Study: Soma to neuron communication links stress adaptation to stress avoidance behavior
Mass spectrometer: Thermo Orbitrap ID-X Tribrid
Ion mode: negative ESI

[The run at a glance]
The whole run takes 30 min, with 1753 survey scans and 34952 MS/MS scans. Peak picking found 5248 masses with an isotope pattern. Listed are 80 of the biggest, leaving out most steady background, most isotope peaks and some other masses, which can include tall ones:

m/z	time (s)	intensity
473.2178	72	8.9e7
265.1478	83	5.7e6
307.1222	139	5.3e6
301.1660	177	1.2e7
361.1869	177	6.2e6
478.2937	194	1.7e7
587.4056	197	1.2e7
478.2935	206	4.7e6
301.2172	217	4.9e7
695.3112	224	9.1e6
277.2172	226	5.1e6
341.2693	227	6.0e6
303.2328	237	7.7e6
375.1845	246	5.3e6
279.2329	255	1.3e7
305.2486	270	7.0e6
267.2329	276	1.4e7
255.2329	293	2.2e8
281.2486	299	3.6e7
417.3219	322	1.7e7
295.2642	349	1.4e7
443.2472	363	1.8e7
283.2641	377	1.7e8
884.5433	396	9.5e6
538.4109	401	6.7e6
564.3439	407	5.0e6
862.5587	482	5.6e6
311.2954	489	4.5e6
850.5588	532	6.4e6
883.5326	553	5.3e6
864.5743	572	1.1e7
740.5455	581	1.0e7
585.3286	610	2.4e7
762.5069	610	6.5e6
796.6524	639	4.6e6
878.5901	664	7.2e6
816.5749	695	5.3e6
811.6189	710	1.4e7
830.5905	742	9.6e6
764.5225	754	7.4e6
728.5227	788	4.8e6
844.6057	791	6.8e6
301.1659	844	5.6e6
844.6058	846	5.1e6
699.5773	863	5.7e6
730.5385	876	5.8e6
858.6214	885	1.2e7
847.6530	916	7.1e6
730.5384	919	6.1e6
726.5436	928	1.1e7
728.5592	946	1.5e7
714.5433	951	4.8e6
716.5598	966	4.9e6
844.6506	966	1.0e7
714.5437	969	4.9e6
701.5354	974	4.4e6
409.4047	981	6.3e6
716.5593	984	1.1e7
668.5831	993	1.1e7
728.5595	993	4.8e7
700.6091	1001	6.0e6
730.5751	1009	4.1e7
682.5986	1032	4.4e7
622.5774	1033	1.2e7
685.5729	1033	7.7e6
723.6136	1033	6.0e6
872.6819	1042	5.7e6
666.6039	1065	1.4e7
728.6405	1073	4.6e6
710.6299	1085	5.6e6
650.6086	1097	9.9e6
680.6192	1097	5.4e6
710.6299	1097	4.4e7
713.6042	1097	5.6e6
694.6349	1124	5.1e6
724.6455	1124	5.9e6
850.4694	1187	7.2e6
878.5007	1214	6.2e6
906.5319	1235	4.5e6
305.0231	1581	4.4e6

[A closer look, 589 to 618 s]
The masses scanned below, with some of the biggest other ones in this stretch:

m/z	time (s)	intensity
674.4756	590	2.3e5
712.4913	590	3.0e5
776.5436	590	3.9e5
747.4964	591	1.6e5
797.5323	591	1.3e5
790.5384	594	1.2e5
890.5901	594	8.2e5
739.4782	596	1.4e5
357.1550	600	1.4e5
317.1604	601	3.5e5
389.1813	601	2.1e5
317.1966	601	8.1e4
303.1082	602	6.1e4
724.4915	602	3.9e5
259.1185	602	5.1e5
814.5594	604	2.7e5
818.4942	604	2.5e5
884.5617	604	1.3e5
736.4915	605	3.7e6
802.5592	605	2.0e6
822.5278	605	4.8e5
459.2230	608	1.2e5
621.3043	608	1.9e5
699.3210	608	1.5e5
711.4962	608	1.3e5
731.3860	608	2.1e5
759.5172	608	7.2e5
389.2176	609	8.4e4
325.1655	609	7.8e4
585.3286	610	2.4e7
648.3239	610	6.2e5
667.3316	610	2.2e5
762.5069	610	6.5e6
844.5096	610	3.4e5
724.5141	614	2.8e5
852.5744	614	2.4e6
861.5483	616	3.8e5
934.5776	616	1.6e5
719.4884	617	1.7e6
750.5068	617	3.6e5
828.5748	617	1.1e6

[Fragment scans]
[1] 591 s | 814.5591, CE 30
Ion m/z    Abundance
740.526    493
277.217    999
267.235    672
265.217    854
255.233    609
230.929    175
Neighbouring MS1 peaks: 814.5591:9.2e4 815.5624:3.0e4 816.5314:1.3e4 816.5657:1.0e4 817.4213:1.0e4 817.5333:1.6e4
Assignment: The fragments point to phosphatidylcholine: PC 16:0_18:3, C42H78NO8P, [M+CH3COO]-.
Peaks: 277.217 = C18H29O2-; 265.217 = C17H29O2-; 255.233 = C16H31O2-

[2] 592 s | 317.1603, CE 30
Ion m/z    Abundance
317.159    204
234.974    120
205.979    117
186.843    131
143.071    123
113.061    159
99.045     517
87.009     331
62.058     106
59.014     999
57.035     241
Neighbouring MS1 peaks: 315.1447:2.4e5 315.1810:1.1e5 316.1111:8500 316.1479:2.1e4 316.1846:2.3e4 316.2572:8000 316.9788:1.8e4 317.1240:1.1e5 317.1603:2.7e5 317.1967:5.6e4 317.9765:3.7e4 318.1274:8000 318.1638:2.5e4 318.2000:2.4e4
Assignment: Composition C15H25O7-; not identified further.
Peaks: 317.159 = C15H25O7- precursor; 143.071 = C7H11O3- (loss of C8H14O4); 113.061 = C6H9O2-; 99.045 = C5H7O2-; 87.009 = C3H3O3-; 59.014 = C2H3O2-; 57.035 = C3H5O-

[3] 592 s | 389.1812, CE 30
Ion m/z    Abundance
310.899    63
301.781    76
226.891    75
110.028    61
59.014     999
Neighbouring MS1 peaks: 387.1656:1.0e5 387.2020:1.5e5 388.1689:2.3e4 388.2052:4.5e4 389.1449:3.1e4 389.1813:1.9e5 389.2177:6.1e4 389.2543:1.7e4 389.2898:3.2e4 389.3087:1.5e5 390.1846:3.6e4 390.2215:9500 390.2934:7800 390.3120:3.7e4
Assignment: Composition C18H29O9-; not identified further.
Peaks: 59.014 = C2H3O2-

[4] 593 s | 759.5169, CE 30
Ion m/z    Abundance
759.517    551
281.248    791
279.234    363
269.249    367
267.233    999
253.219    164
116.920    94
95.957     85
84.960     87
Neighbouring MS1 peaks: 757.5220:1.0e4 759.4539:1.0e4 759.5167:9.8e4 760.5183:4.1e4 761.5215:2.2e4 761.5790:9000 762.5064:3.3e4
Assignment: C41H76O10P-; most likely C41H77O10P as [M-H]-. No structure assigned. Class: Glycerophospholipids.
Peaks: 759.517 = C41H76O10P- precursor; 281.248 = C18H33O2-; 269.249 = C17H33O2-; 267.233 = C17H31O2-

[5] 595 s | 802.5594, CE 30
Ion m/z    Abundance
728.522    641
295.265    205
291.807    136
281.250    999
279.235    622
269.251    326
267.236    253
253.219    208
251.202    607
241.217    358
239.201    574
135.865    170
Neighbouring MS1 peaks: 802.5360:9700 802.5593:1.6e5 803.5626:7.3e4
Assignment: Lipid: PC 15:1_18:1 (C41H78NO8P, [M+CH3COO]-).
Peaks: 728.522 = C40H75NO8P- (loss of C3H6O2); 295.265 = C19H35O2-; 251.202 = C16H27O2-; 241.217 = C15H29O2-; 239.201 = C15H27O2-

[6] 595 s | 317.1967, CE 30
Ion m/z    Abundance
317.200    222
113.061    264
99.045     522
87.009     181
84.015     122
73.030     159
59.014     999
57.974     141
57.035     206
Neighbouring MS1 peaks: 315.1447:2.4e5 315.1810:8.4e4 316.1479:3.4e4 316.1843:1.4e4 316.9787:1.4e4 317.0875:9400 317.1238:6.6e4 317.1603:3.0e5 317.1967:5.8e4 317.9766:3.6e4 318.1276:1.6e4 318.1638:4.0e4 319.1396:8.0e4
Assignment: Composition C16H29O6-; not identified further.
Peaks: 317.200 = C16H29O6- precursor; 113.061 = C6H9O2-; 99.045 = C5H7O2-; 87.009 = C3H3O3-; 73.030 = C3H5O2-; 59.014 = C2H3O2-; 57.035 = C3H5O-

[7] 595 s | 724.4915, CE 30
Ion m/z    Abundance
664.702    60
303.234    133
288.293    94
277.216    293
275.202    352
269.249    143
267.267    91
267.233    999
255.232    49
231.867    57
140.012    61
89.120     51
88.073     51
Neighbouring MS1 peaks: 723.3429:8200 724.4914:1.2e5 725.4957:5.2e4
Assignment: PE 35:4, C40H72NO8P, [M-H]-; phosphatidylethanolamine by its class-specific fragments.
Peaks: 275.202 = C18H27O2-; 269.249 = C17H33O2-; 267.233 = C17H31O2-; 140.012 = C2H7NO4P-

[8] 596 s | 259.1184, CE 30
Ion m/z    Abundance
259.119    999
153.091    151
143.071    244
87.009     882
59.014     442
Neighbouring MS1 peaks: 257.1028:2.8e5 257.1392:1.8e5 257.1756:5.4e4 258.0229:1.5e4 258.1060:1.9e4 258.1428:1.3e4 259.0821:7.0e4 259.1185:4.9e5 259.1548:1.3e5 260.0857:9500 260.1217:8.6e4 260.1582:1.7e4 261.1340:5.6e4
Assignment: Composition C12H19O6-; not identified further.
Peaks: 259.119 = C12H19O6- precursor; 143.071 = C7H11O3- (loss of C5H8O3); 87.009 = C3H3O3- (loss of C9H16O3); 59.014 = C2H3O2-

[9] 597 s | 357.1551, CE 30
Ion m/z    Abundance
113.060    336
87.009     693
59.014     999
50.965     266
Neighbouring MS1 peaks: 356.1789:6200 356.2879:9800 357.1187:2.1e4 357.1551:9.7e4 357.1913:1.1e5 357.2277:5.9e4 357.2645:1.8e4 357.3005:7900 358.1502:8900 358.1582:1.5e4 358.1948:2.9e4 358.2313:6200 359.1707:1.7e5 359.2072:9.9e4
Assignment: Composition C17H25O8-; not identified further.
Peaks: 113.060 = C6H9O2-; 87.009 = C3H3O3-; 59.014 = C2H3O2-

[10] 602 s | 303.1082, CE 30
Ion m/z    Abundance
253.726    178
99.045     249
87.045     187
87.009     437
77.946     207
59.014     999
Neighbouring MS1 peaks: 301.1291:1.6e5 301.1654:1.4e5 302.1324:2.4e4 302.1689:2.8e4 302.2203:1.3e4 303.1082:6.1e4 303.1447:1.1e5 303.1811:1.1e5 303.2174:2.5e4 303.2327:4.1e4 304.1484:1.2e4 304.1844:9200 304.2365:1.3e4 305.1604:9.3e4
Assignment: Tentative composition C13H19O8-. The spectrum may be mixed.
Peaks: 99.045 = C5H7O2-; 87.045 = C4H7O2-; 87.009 = C3H3O3-; 59.014 = C2H3O2-

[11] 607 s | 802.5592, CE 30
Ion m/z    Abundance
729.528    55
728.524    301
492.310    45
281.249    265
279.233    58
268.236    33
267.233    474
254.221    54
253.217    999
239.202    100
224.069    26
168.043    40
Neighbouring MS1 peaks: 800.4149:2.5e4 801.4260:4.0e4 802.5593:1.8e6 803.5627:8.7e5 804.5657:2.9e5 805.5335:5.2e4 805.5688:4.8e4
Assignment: Lipid: PC 16:1_17:1 (C41H78NO8P, [M+CH3COO]-).
Peaks: 728.524 = C40H75NO8P- (loss of C3H6O2); 492.310 = C24H47NO7P-; 281.249 = C18H33O2-; 279.233 = C18H31O2-; 267.233 = C17H31O2-; 253.217 = C16H29O2-; 239.202 = C15H27O2-

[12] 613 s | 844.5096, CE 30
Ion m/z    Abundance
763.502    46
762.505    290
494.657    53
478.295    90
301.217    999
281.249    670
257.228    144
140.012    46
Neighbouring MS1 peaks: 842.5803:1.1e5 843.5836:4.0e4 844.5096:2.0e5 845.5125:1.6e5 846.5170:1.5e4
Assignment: Tentative composition C45H76NNaO10P-. This ion alone may not settle the call.
Peaks: 762.505 = C41H74NNaO8P- (loss of C4H2O2); 478.295 = C30H40NO4-; 301.217 = C20H29O2-; 281.249 = C18H33O2-; 257.228 = C19H29-

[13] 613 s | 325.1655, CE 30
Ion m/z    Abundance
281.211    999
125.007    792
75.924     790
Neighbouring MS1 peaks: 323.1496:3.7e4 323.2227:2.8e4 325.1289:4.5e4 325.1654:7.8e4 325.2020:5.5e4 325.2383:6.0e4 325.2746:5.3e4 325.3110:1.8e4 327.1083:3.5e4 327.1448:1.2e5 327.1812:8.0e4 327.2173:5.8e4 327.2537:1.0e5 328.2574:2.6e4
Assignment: Tentative composition C17H25O6-. This ion alone may not settle the call. The spectrum may be mixed.

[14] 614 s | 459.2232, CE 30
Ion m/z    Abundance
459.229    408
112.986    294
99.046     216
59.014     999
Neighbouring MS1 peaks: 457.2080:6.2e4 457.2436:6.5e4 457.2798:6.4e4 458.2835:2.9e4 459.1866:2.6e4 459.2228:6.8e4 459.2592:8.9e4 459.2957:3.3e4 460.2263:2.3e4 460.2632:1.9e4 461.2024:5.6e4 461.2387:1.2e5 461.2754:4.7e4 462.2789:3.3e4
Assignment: Tentative composition C22H35O10-. A better scan would help confirm this. The spectrum may be mixed.
Peaks: 459.229 = C22H35O10- precursor; 99.046 = C5H7O2-; 59.014 = C2H3O2-

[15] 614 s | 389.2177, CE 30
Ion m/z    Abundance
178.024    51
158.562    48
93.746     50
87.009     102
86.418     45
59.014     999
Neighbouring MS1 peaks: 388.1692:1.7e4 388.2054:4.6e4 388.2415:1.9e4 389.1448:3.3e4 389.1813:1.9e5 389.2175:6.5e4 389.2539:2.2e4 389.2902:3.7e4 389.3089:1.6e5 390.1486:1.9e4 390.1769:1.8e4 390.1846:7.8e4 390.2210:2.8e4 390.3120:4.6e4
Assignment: Tentative composition C19H33O8-. The spectrum may be mixed.
Peaks: 87.009 = C3H3O3-; 59.014 = C2H3O2-

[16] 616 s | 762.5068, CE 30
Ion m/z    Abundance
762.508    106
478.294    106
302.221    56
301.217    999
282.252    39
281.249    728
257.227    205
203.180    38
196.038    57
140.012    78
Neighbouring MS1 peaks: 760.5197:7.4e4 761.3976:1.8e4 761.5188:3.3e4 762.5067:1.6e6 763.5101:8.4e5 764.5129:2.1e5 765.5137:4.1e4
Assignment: [M-H]- of PE 18:1_20:5, C43H74NO8P (rule-based lipid annotation).
Peaks: 762.508 = C43H73NO8P- precursor; 478.294 = C23H45NO7P-; 301.217 = C20H29O2-; 281.249 = C18H33O2-; 257.227 = C19H29-; 196.038 = C5H11NO5P-; 140.012 = C2H7NO4P-

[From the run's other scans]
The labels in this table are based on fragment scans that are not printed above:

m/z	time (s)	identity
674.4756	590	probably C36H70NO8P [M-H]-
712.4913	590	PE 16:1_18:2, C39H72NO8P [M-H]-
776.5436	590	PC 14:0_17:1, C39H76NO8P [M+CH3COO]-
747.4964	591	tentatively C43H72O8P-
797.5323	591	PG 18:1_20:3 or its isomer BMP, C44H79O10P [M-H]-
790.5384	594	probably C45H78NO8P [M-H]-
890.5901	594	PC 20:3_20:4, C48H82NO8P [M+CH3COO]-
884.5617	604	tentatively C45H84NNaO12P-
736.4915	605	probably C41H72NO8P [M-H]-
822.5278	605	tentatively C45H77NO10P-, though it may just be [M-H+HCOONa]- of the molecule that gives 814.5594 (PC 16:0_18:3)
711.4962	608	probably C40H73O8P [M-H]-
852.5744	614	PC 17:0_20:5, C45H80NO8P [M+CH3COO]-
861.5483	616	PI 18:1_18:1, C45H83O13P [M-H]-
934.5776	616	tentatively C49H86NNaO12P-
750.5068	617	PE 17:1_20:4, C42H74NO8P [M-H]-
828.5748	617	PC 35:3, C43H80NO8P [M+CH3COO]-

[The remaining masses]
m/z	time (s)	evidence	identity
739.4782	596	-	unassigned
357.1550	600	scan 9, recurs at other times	C17H25O8- (perhaps background, or a peak's tail)
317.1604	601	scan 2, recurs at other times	C15H25O7- (perhaps background, or a peak's tail)
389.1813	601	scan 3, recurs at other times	C18H29O9- (perhaps background, or a peak's tail)
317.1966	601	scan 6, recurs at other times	C16H29O6- (perhaps background, or a peak's tail)
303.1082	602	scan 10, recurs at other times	tentatively C13H19O8- (the spectrum may be mixed) (perhaps background, or a peak's tail)
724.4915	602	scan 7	PE 35:4, C40H72NO8P [M-H]-
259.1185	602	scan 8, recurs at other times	C12H19O6- (perhaps background, or a peak's tail)
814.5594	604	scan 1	PC 16:0_18:3, C42H78NO8P [M+CH3COO]-
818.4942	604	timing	probably [M-H+CH3COONa]- of the molecule that gives 736.4915 (C41H72NO8P)
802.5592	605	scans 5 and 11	PC 15:1_18:1, C41H78NO8P [M+CH3COO]-
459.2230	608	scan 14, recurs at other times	tentatively C22H35O10- (the spectrum may be mixed) (perhaps background, or a peak's tail)
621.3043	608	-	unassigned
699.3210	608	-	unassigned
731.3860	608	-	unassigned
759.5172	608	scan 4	probably C41H77O10P [M-H]-
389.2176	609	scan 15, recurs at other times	tentatively C19H33O8- (the spectrum may be mixed) (perhaps background, or a peak's tail)
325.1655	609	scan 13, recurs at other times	tentatively C17H25O6- (the spectrum may be mixed) (perhaps background, or a peak's tail)
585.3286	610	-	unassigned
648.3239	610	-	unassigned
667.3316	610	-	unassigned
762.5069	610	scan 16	PE 18:1_20:5, C43H74NO8P [M-H]-
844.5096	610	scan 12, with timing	probably [M-H+CH3COONa]- of the molecule that gives 762.5069 (PE 18:1_20:5)
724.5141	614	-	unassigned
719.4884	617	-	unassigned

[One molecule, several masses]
- At 605 s, 2 masses probably come from one molecule, C41H72NO8P: 736.4915 [M-H]- and 818.4942 [M-H+CH3COONa]-.
- At 610 s, 2 masses probably come from one molecule, PE 18:1_20:5 (C43H74NO8P): 762.5069 [M-H]- and 844.5096 [M-H+CH3COONa]-.